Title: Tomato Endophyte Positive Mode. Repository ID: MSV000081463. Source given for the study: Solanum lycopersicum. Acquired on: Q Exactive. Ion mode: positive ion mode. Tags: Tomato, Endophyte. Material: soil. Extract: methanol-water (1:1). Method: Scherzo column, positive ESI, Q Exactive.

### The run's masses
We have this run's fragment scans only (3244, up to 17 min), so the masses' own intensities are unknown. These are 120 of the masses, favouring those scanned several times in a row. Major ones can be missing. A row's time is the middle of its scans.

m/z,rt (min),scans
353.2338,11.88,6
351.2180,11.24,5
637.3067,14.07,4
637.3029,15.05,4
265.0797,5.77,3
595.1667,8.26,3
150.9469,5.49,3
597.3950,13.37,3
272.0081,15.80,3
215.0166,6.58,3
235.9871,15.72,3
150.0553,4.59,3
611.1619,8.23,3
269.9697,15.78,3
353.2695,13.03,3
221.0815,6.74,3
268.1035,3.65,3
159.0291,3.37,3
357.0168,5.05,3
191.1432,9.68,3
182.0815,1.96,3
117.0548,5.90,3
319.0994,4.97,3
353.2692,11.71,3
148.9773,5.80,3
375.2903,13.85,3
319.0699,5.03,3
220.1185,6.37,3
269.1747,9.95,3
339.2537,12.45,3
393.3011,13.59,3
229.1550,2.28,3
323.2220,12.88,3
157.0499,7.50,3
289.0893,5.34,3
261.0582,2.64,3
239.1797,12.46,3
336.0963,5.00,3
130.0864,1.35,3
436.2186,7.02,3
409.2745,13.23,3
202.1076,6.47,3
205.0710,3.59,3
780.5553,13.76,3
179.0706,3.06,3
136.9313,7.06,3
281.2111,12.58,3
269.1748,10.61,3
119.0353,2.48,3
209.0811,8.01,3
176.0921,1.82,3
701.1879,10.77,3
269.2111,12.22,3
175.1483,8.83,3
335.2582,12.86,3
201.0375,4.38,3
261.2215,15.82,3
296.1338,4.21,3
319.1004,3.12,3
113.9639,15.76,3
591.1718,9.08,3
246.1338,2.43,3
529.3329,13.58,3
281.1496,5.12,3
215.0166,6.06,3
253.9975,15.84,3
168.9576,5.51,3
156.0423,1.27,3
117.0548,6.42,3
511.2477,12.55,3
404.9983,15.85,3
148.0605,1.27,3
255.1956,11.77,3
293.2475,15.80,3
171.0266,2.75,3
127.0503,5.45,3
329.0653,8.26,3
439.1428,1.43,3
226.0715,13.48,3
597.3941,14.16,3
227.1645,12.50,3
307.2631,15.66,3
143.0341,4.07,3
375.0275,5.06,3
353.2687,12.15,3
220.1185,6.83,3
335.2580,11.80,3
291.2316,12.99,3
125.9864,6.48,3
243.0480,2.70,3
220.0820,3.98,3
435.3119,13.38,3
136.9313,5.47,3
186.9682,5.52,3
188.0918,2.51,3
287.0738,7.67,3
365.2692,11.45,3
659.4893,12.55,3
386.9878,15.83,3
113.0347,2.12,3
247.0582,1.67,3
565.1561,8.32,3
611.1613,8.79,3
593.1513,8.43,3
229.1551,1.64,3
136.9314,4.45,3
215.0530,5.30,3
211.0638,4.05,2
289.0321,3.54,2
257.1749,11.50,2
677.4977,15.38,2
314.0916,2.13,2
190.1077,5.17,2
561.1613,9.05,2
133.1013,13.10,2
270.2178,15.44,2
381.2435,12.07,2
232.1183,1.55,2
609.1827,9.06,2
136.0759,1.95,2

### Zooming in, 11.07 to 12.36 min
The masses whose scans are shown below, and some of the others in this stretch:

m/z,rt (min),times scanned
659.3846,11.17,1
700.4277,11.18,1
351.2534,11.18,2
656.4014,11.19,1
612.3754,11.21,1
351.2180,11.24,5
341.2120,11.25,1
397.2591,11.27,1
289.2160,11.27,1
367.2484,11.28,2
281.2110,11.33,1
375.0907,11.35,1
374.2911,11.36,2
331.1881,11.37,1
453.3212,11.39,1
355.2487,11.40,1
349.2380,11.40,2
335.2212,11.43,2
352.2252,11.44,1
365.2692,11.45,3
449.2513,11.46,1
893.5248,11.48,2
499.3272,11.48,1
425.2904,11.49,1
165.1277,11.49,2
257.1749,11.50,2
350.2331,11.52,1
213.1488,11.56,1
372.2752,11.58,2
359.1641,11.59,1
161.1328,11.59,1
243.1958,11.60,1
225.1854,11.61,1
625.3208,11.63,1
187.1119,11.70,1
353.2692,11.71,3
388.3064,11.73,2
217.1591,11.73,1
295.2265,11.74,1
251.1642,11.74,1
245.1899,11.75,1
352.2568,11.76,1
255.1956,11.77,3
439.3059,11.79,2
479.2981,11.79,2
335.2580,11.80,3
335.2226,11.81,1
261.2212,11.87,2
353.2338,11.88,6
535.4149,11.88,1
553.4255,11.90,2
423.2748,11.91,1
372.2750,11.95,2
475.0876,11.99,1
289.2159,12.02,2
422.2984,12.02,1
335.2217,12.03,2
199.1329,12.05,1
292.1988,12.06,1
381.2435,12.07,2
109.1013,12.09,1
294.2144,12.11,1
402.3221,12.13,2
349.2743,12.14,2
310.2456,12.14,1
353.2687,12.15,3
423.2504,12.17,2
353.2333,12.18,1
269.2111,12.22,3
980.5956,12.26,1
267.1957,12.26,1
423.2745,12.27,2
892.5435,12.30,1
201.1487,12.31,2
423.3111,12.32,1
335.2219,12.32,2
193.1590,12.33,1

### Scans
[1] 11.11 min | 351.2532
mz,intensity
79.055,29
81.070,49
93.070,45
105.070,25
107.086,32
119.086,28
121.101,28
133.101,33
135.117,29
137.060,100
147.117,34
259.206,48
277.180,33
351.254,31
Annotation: Tentatively the lipid MG 18:4 (C21H34O4, [M+H]+).
Peak assignments: 79.055 C6H7+ | 81.070 C6H9+ | 93.070 C7H9+ | 105.070 C8H9+ | 107.086 C8H11+ | 119.086 C9H11+ | 121.101 C9H13+ | 133.101 C10H13+ | 135.117 C10H15+ | 137.060 C8H9O2+ | 147.117 C11H15+ | 259.206 C18H27O+ (C3H8O3 lost) | 277.180 C17H25O3+ (C4H10O lost) | 351.254 C21H35O4+ (precursor)

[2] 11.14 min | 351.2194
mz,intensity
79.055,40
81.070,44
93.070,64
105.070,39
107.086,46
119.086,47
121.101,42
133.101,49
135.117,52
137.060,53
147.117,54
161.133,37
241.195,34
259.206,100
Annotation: Best ion formula, uncertain: C20H31O5+.
Peak assignments: 79.055 C6H7+ | 81.070 C6H9+ | 93.070 C7H9+ | 105.070 C8H9+ | 107.086 C8H11+ | 119.086 C9H11+ | 121.101 C9H13+ | 133.101 C10H13+ | 135.117 C10H15+ | 137.060 C8H9O2+ | 147.117 C11H15+ | 161.133 C12H17+ (C8H14O5 lost) | 241.195 C18H25+ (C2H6O5 lost) | 259.206 C18H27O+ (C2H4O4 lost)

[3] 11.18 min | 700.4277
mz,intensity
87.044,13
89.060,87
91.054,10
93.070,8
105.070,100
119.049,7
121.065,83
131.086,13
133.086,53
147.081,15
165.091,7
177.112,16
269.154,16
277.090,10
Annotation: Likely formula C36H58O12 ([M+NH4]+, ion C36H62NO12+).
Peak assignments: 87.044 C4H7O2+ | 89.060 C4H9O2+ | 91.054 C7H7+ | 93.070 C7H9+ | 105.070 C8H9+ | 119.049 C8H7O+ | 121.065 C8H9O+ | 131.086 C10H11+ | 133.086 C6H13O3+ | 147.081 C10H11O+ | 165.091 C10H13O2+ | 177.112 C8H17O4+ | 269.154 C18H21O2+ | 277.090 C21H11N+•

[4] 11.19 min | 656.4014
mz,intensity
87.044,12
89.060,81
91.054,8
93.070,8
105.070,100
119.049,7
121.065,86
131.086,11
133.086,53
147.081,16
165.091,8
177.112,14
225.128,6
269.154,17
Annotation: Likely formula C34H54O11 ([M+NH4]+, ion C34H58NO11+).
Candidates for C34H54O11 [M+NH4]+, with the chance of each: CC(c1ccccc1)c1ccc(OCCOCCOCCOCCOCCOCCOCCOCCOCCOCCO)cc1 (in silico), p=8% | CC(c1ccccc1)c1ccccc1OCCOCCOCCOCCOCCOCCOCCOCCOCCOCCO (in silico), p=3% | none of these, p=89%
Peak assignments: 87.044 C4H7O2+ | 89.060 C4H9O2+ | 91.054 C7H7+ | 93.070 C7H9+ | 105.070 C8H9+ | 119.049 C8H7O+ | 121.065 C8H9O+ | 131.086 C10H11+ | 133.086 C6H13O3+ | 147.081 C10H11O+ | 165.091 C10H13O2+ | 177.112 C8H17O4+ | 225.128 C16H17O+ | 269.154 C18H21O2+

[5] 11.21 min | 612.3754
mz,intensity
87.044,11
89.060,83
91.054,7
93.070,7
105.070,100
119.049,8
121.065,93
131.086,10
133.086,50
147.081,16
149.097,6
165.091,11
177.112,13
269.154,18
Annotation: Likely formula C32H50O10 ([M+NH4]+, ion C32H54NO10+).
Candidates for C32H50O10 [M+NH4]+, with the chance of each: CC(c1ccccc1)c1ccc(OCCOCCOCCOCCOCCOCCOCCOCCOCCO)cc1 (in silico), p=9% | OCCOCCOCCOCCOCCOCCOCCOCCOCCOc1ccccc1CCc1ccccc1 (in silico), p=3% | none of these, p=88%
Peak assignments: 87.044 C4H7O2+ | 89.060 C4H9O2+ | 91.054 C7H7+ | 93.070 C7H9+ | 105.070 C8H9+ | 119.049 C8H7O+ | 121.065 C8H9O+ | 131.086 C10H11+ | 133.086 C6H13O3+ | 147.081 C10H11O+ | 149.097 C10H13O+ | 165.091 C10H13O2+ | 177.112 C8H17O4+ | 269.154 C18H21O2+

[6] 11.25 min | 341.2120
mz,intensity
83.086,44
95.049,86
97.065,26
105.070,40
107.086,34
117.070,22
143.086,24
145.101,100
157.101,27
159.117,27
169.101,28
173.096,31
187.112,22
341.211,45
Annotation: Ion formula C22H29O3+; adduct and structure open.
Peak assignments: 83.086 C6H11+ | 95.049 C6H7O+ | 97.065 C6H9O+ | 105.070 C8H9+ | 107.086 C8H11+ | 117.070 C9H9+ | 143.086 C11H11+ (C11H18O3 lost) | 145.101 C11H13+ (C11H16O3 lost) | 157.101 C12H13+ (C10H16O3 lost) | 159.117 C12H15+ (C10H14O3 lost) | 169.101 C13H13+ (C9H16O3 lost) | 173.096 C12H13O+ (C10H16O2 lost) | 187.112 C13H15O+ (C9H14O2 lost) | 341.211 C22H29O3+ (precursor)

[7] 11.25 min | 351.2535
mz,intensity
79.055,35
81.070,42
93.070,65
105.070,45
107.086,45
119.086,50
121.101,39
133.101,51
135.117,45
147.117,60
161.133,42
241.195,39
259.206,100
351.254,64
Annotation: Likely formula C21H34O4 ([M+H]+, ion C21H35O4+).
Peak assignments: 79.055 C6H7+ | 81.070 C6H9+ | 93.070 C7H9+ | 105.070 C8H9+ | 107.086 C8H11+ | 119.086 C9H11+ | 121.101 C9H13+ | 133.101 C10H13+ | 135.117 C10H15+ | 147.117 C11H15+ | 161.133 C12H17+ (C9H18O4 lost) | 241.195 C18H25+ | 259.206 C18H27O+ (C3H8O3 lost) | 351.254 C21H35O4+ (precursor)

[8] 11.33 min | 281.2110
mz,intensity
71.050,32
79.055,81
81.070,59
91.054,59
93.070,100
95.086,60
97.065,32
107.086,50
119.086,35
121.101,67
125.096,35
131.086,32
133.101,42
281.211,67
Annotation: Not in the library, but it fragments like 6,7-bis(hydroxymethyl)-4,9a-dimethyl-2,7,8,9-tetrahydro-1H-benzo[7]annulen-3-one (CC1=C2C=C(CO)C(CO)CCC2(C)CCC1=O) offset by +30.0470 = +C2H6. So [M+H]+ of C17H28O3. Treat the relationship as a lead only.
Peak assignments: 79.055 C6H7+ | 81.070 C6H9+ | 91.054 C7H7+ (C10H22O3 lost) | 93.070 C7H9+ (C10H20O3 lost) | 95.086 C7H11+ (C10H18O3 lost) | 97.065 C6H9O+ (C11H20O2 lost) | 107.086 C8H11+ (C9H18O3 lost) | 119.086 C9H11+ (C8H18O3 lost) | 121.101 C9H13+ (C8H16O3 lost) | 125.096 C8H13O+ (C9H16O2 lost) | 131.086 C10H11+ | 133.101 C10H13+ (C7H16O3 lost) | 281.211 C17H29O3+ (precursor)

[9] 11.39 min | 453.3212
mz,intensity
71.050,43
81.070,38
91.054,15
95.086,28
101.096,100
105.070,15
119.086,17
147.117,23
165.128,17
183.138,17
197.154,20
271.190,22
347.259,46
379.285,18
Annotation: Best ion formula, uncertain: C26H45O6+.
Peak assignments: 71.050 C4H7O+ | 81.070 C6H9+ | 91.054 C7H7+ | 95.086 C7H11+ | 101.096 C6H13O+ | 105.070 C8H9+ | 119.086 C9H11+ | 147.117 C11H15+ | 165.128 C11H17O+ | 183.138 C11H19O2+ | 197.154 C12H21O2+ | 271.190 C15H27O4+ (C11H18O2 lost) | 347.259 C22H35O3+ (C4H10O3 lost) | 379.285 C23H39O4+ (C3H6O2 lost)

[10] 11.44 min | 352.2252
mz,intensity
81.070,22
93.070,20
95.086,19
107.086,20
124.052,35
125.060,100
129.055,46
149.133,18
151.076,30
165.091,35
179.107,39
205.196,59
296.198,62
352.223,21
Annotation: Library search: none. Tentative formulas, best first: C16H35NO5P+ 0.68. If right, neutral C16H34NO5P, [M+H]+. Assuming C16H35NO5P+: assigned product ions: 296.198 C13H31NO4P+, 205.196 C15H25+, 179.107 C11H15O2+, 165.091 C10H13O2+, 151.076 C9H11O2+, 149.133 C11H17+, 125.060 C7H9O2+, 107.086 C8H11+, 95.086 C7H11+, 93.070 C7H9+, 81.070 C6H9+.

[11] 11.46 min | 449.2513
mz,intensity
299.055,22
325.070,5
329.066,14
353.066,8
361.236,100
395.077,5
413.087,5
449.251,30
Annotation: Likely formula C23H38O7 ([M+Na]+, ion C23H38NaO7+).
Peak assignments: 361.236 C20H34NaO4+ (C3H4O3 lost) | 449.251 C23H38NaO7+ (precursor)

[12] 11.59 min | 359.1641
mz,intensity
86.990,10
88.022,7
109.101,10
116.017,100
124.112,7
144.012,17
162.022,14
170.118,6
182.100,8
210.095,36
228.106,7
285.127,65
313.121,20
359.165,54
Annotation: Likely formula C16H26N2O5S ([M+H]+, ion C16H27N2O5S+). Likely class: Carboxylic acids and derivatives.
Peak assignments: 86.990 C3H3OS+ | 88.022 C3H6NS+ | 109.101 C8H13+ | 116.017 C4H6NOS+ | 124.112 C8H14N+ | 144.012 C5H6NO2S+ | 162.022 C5H8NO3S+ (C11H19NO2 lost) | 170.118 C9H16NO2+ (C7H11NO3S lost) | 182.100 C10H16NS+ (C6H11NO5 lost) | 210.095 C11H16NOS+ (C5H11NO4 lost) | 228.106 C11H18NO2S+ (C5H9NO3 lost) | 285.127 C13H21N2O3S+ (C3H6O2 lost) | 313.121 C14H21N2O4S+ (C2H6O lost) | 359.165 C16H27N2O5S+ (precursor)

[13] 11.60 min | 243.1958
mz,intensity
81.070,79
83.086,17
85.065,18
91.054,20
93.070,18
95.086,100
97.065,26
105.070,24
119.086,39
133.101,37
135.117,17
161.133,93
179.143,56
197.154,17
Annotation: Ion formula C14H27O3+; adduct and structure open.
Peak assignments: 81.070 C6H9+ (C8H18O3 lost) | 83.086 C6H11+ (C8H16O3 lost) | 85.065 C5H9O+ (C9H18O2 lost) | 91.054 C7H7+ | 93.070 C7H9+ | 95.086 C7H11+ (C7H16O3 lost) | 97.065 C6H9O+ (C8H18O2 lost) | 105.070 C8H9+ | 119.086 C9H11+ | 133.101 C10H13+ | 161.133 C12H17+ | 179.143 C12H19O+ | 197.154 C12H21O2+ (C2H6O lost)

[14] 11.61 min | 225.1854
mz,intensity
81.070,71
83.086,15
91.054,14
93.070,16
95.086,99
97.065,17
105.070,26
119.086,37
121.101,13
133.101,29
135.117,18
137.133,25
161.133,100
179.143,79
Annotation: Ion formula C14H25O2+; adduct and structure open.
Peak assignments: 81.070 C6H9+ (C8H16O2 lost) | 83.086 C6H11+ (C8H14O2 lost) | 91.054 C7H7+ | 93.070 C7H9+ (C7H16O2 lost) | 95.086 C7H11+ (C7H14O2 lost) | 97.065 C6H9O+ (C8H16O lost) | 105.070 C8H9+ | 119.086 C9H11+ | 121.101 C9H13+ (C5H12O2 lost) | 135.117 C10H15+ (C4H10O2 lost) | 137.133 C10H17+ (C4H8O2 lost) | 161.133 C12H17+ | 179.143 C12H19O+ (C2H6O lost)

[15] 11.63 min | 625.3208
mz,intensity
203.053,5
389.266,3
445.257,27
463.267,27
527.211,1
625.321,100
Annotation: Likely formula C30H50O12 ([M+Na]+, ion C30H50NaO12+). Likely class: Fatty Acyls.
Candidates for C30H50O12 [M+Na]+, with the chance of each: CCC=CCC=CCC=CCCCCCCCC(=O)OCC1(OC2OC(CO)C(O)C(O)C2O)OC(CO)C(O)C1O, p=12% | CCC=CCC=CCC=CCCCCCCCC(=O)OCC1OC(CO)(OC2OC(CO)C(O)C(O)C2O)C(O)C1O, p=8% | CCC=CCC=CCC=CCCCCCCCC(=O)OC1C(OC2OC(CO)C(O)C(O)C2O)OC(CO)C(O)C1O, p=6% | CCC=CCC=CCC=CCCCCCCCC(=O)OCC1OC(OC2(CO)OC(CO)C(O)C2O)C(O)C(O)C1O, p=5% | none of these, p=69%
Peak assignments: 203.053 C6H12NaO6+ | 389.266 C22H38NaO4+ | 445.257 C24H38NaO6+ (C6H12O6 lost) | 463.267 C24H40NaO7+ (C6H10O5 lost) | 527.211 C23H36NaO12+ (C7H14 lost) | 625.321 C30H50NaO12+ (precursor)

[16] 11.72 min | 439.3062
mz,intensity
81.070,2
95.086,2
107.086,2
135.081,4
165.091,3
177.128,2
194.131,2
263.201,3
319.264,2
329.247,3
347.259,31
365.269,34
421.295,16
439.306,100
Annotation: Ion formula C25H43O6+; adduct and structure open.
Peak assignments: 81.070 C6H9+ | 95.086 C7H11+ | 107.086 C8H11+ | 135.081 C9H11O+ | 165.091 C10H13O2+ | 177.128 C12H17O+ | 263.201 C17H27O2+ (C8H16O4 lost) | 319.264 C21H35O2+ (C4H8O4 lost) | 329.247 C22H33O2+ | 347.259 C22H35O3+ (C3H8O3 lost) | 365.269 C22H37O4+ (C3H6O2 lost) | 421.295 C25H41O5+ (H2O lost) | 439.306 C25H43O6+ (precursor)

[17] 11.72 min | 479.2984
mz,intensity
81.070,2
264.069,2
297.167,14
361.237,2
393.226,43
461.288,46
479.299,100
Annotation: Likely formula C25H44O7 ([M+Na]+, ion C25H44NaO7+).
Peak assignments: 81.070 C6H9+ | 297.167 C14H26NaO5+ (C11H18O2 lost) | 361.237 C22H33O4+ | 393.226 C20H34NaO6+ (C5H10O lost) | 461.288 C25H42NaO6+ (H2O lost) | 479.299 C25H44NaO7+ (precursor)

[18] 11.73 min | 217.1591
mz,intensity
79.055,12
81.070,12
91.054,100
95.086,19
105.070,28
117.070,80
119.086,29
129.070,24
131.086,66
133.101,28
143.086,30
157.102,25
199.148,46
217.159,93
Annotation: Ion formula C15H21O+; adduct and structure open.
Peak assignments: 79.055 C6H7+ (C9H14O lost) | 81.070 C6H9+ (C9H12O lost) | 91.054 C7H7+ (C8H14O lost) | 95.086 C7H11+ (C8H10O lost) | 105.070 C8H9+ (C7H12O lost) | 117.070 C9H9+ (C6H12O lost) | 119.086 C9H11+ (C6H10O lost) | 129.070 C10H9+ (C5H12O lost) | 131.086 C10H11+ (C5H10O lost) | 133.101 C10H13+ (C5H8O lost) | 143.086 C11H11+ (C4H10O lost) | 157.102 C12H13+ (C3H8O lost) | 199.148 C15H19+ (H2O lost) | 217.159 C15H21O+ (precursor)

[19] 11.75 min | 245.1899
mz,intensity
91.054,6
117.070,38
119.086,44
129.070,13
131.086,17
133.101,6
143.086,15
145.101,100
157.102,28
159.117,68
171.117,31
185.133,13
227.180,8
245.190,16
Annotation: Ion formula C17H25O+; adduct and structure open.
Peak assignments: 91.054 C7H7+ (C10H18O lost) | 117.070 C9H9+ (C8H16O lost) | 119.086 C9H11+ (C8H14O lost) | 129.070 C10H9+ (C7H16O lost) | 131.086 C10H11+ (C7H14O lost) | 133.101 C10H13+ (C7H12O lost) | 143.086 C11H11+ (C6H14O lost) | 145.101 C11H13+ (C6H12O lost) | 157.102 C12H13+ (C5H12O lost) | 159.117 C12H15+ (C5H10O lost) | 171.117 C13H15+ (C4H10O lost) | 185.133 C14H17+ (C3H8O lost) | 227.180 C17H23+ (H2O lost) | 245.190 C17H25O+ (precursor)

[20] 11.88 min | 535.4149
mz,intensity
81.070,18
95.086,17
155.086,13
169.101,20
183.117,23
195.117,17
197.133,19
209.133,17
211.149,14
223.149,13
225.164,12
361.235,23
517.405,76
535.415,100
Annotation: Ion formula C36H55O3+; adduct and structure open.
Peak assignments: 81.070 C6H9+ | 95.086 C7H11+ | 155.086 C12H11+ | 169.101 C13H13+ | 183.117 C14H15+ | 195.117 C15H15+ | 197.133 C15H17+ | 209.133 C16H17+ | 211.149 C16H19+ | 223.149 C17H19+ | 225.164 C17H21+ | 517.405 C36H53O2+ (H2O lost) | 535.415 C36H55O3+ (precursor)

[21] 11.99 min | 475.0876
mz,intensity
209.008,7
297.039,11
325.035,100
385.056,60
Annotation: Ion formula C22H19O12+; adduct and structure open.
Peak assignments: 209.008 C9H5O6+ | 297.039 C16H9O6+ (C6H10O6 lost) | 325.035 C17H9O7+ (C5H10O5 lost) | 385.056 C19H13O9+ (C3H6O3 lost)

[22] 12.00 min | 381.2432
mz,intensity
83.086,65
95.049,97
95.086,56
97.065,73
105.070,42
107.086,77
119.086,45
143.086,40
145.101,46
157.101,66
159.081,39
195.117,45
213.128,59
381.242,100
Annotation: Ion formula C25H33O3+; adduct and structure open.
Peak assignments: 83.086 C6H11+ | 95.049 C6H7O+ | 95.086 C7H11+ | 97.065 C6H9O+ | 105.070 C8H9+ | 107.086 C8H11+ | 119.086 C9H11+ | 143.086 C11H11+ | 145.101 C11H13+ | 157.101 C12H13+ | 159.081 C11H11O+ | 195.117 C15H15+ (C10H18O3 lost) | 213.128 C15H17O+ (C10H16O2 lost) | 381.242 C25H33O3+ (precursor)

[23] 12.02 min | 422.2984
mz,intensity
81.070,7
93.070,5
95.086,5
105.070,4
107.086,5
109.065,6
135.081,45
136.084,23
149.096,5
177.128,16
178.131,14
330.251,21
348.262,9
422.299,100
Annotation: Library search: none. No confident formula. Low-mass fragments fit 149.096 C10H13O+, 135.081 C9H11O+, 109.065 C7H9O+, 107.086 C8H11+, 105.070 C8H9+, 95.086 C7H11+, 93.070 C7H9+, 81.070 C6H9+.

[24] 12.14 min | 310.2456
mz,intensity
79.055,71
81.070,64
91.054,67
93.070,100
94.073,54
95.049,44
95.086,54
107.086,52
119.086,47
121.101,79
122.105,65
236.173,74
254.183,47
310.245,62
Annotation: Best ion formula, uncertain: C19H33O3+. What was isolated is the M+1 isotope of that ion.

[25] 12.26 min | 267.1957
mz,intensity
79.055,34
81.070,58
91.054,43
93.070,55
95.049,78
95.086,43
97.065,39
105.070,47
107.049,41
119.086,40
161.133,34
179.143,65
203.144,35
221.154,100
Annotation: Ion formula C16H27O3+; adduct and structure open.
Peak assignments: 79.055 C6H7+ (C10H20O3 lost) | 81.070 C6H9+ (C10H18O3 lost) | 91.054 C7H7+ (C9H20O3 lost) | 93.070 C7H9+ (C9H18O3 lost) | 95.049 C6H7O+ (C10H20O2 lost) | 95.086 C7H11+ (C9H16O3 lost) | 97.065 C6H9O+ (C10H18O2 lost) | 105.070 C8H9+ (C8H18O3 lost) | 107.049 C7H7O+ (C9H20O2 lost) | 119.086 C9H11+ (C7H16O3 lost) | 161.133 C12H17+ (C4H10O3 lost) | 179.143 C12H19O+ (C4H8O2 lost) | 203.144 C14H19O+ | 221.154 C14H21O2+ (C2H6O lost)

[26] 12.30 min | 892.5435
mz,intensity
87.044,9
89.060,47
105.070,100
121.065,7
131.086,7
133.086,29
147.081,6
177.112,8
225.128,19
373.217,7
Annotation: Likely formula C48H74O14 ([M+NH4]+, ion C48H78NO14+). Likely class: Benzene and substituted derivatives.
Peak assignments: 87.044 C4H7O2+ | 105.070 C8H9+ | 121.065 C8H9O+ | 131.086 C10H11+ | 147.081 C10H11O+ | 225.128 C16H17O+ | 373.217 C26H29O2+

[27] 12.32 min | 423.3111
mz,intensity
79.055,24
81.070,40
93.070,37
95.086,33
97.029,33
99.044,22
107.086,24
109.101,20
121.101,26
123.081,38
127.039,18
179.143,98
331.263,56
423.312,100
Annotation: Likely formula C25H42O5 ([M+H]+, ion C25H43O5+).
Candidates for C25H42O5 [M+H]+, with the chance of each: CCCCCc1oc(C=CCCCCCCCCC(=O)OCC(O)CO)c(C)c1C (in silico), p=16% | none of these, p=84%
Peak assignments: 79.055 C6H7+ | 81.070 C6H9+ | 93.070 C7H9+ | 95.086 C7H11+ | 97.029 C5H5O2+ | 99.044 C5H7O2+ | 107.086 C8H11+ | 109.101 C8H13+ | 121.101 C9H13+ | 123.081 C8H11O+ | 127.039 C6H7O3+ | 179.143 C12H19O+ | 331.263 C22H35O2+ (C3H8O3 lost) | 423.312 C25H43O5+ (precursor)

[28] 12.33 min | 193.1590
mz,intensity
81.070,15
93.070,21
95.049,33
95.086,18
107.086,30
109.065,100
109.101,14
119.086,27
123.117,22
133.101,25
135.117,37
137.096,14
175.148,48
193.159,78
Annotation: Ion formula C13H21O+; adduct and structure open.
Candidates for C13H20O [M+H]+, with the chance of each: Ionone, CC(=O)C=CC1C(C)=CCCC1(C)C, p=39% | pseudoionone, CC(=O)C=CC=C(C)CCC=C(C)C, p=10% | 7-methyl-4-propan-2-yl-1,3,3a,4,5,7a-hexahydroinden-2-one, CC1=CCC(C(C)C)C2CC(=O)CC12, p=4% | none of these, p=47%
Peak assignments: 81.070 C6H9+ (C7H12O lost) | 93.070 C7H9+ (C6H12O lost) | 95.049 C6H7O+ (C7H14 lost) | 95.086 C7H11+ (C6H10O lost) | 107.086 C8H11+ (C5H10O lost) | 109.065 C7H9O+ (C6H12 lost) | 109.101 C8H13+ (C5H8O lost) | 119.086 C9H11+ (C4H10O lost) | 123.117 C9H15+ (C4H6O lost) | 133.101 C10H13+ (C3H8O lost) | 135.117 C10H15+ (C3H6O lost) | 137.096 C9H13O+ (C4H8 lost) | 175.148 C13H19+ (H2O lost) | 193.159 C13H21O+ (precursor)

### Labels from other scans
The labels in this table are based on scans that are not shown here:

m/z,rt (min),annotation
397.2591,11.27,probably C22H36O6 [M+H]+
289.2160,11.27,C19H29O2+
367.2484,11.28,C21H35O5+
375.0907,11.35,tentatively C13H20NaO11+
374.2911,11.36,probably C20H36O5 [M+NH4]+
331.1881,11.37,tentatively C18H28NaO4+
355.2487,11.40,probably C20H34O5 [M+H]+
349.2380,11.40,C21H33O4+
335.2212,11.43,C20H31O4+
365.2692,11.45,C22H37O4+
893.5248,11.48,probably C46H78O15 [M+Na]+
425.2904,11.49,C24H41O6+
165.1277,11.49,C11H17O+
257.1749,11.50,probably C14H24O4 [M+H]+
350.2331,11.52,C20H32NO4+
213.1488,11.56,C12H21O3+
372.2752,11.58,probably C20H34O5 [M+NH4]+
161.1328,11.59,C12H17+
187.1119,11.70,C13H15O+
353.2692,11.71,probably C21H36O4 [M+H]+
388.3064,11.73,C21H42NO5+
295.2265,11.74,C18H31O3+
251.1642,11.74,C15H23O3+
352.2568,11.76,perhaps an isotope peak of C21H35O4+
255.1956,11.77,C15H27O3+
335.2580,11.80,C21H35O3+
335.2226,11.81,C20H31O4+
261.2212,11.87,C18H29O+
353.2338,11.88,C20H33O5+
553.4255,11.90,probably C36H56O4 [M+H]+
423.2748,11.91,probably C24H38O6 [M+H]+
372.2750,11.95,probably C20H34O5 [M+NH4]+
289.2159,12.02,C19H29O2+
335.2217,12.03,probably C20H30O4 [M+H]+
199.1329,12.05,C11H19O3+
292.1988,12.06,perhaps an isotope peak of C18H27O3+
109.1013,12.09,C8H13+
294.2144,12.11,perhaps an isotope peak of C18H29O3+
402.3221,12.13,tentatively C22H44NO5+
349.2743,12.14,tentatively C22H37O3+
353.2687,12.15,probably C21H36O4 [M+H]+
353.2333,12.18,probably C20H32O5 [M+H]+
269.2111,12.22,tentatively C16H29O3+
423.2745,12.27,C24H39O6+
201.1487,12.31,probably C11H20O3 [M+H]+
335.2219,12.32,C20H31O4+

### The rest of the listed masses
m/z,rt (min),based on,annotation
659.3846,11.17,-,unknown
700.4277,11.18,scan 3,"probably C36H58O12 [M+NH4]+, in a PEG-type series, so probably a contaminant"
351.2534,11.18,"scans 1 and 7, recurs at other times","tentatively MG 18:4, C21H34O4 [M+H]+ (perhaps background, or a peak's tail)"
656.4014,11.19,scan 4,"probably C34H54O11 [M+NH4]+, in a PEG-type series, so probably a contaminant"
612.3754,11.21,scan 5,"probably C32H50O10 [M+NH4]+, in a PEG-type series, so probably a contaminant"
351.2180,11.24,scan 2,tentatively C20H31O5+
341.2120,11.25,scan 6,C22H29O3+
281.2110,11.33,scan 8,probably C17H28O3 [M+H]+
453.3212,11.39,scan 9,tentatively C26H45O6+
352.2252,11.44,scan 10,unknown
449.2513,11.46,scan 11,probably C23H38O7 [M+Na]+
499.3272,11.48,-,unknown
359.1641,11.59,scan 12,probably C16H26N2O5S [M+H]+
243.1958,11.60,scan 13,C14H27O3+
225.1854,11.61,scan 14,C14H25O2+
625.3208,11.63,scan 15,probably C30H50O12 [M+Na]+
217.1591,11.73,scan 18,C15H21O+
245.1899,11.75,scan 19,C17H25O+
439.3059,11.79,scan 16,C25H43O6+
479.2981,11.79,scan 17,probably C25H44O7 [M+Na]+
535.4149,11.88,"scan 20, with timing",probably [M+H-H2O]+ of the molecule that gives 553.4255 (C36H56O4)
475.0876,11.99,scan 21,C22H19O12+
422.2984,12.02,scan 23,unknown
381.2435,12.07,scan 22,C25H33O3+
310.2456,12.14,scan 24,perhaps an isotope peak of C19H33O3+
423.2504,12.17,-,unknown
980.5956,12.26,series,"probably a PEG-type polymer or detergent, one of a series with steps of C2H4O"
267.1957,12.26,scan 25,C16H27O3+
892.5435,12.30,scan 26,"probably C48H74O14 [M+NH4]+, in a PEG-type series, so probably a contaminant"
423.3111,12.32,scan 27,"probably C25H42O5 [M+H]+, in a PEG-type series, so probably a contaminant"
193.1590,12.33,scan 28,C13H21O+

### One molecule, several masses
- At 11.90 min, 2 masses probably come from one molecule, C36H56O4: 553.4255 [M+H]+ and 535.4149 [M+H-H2O]+.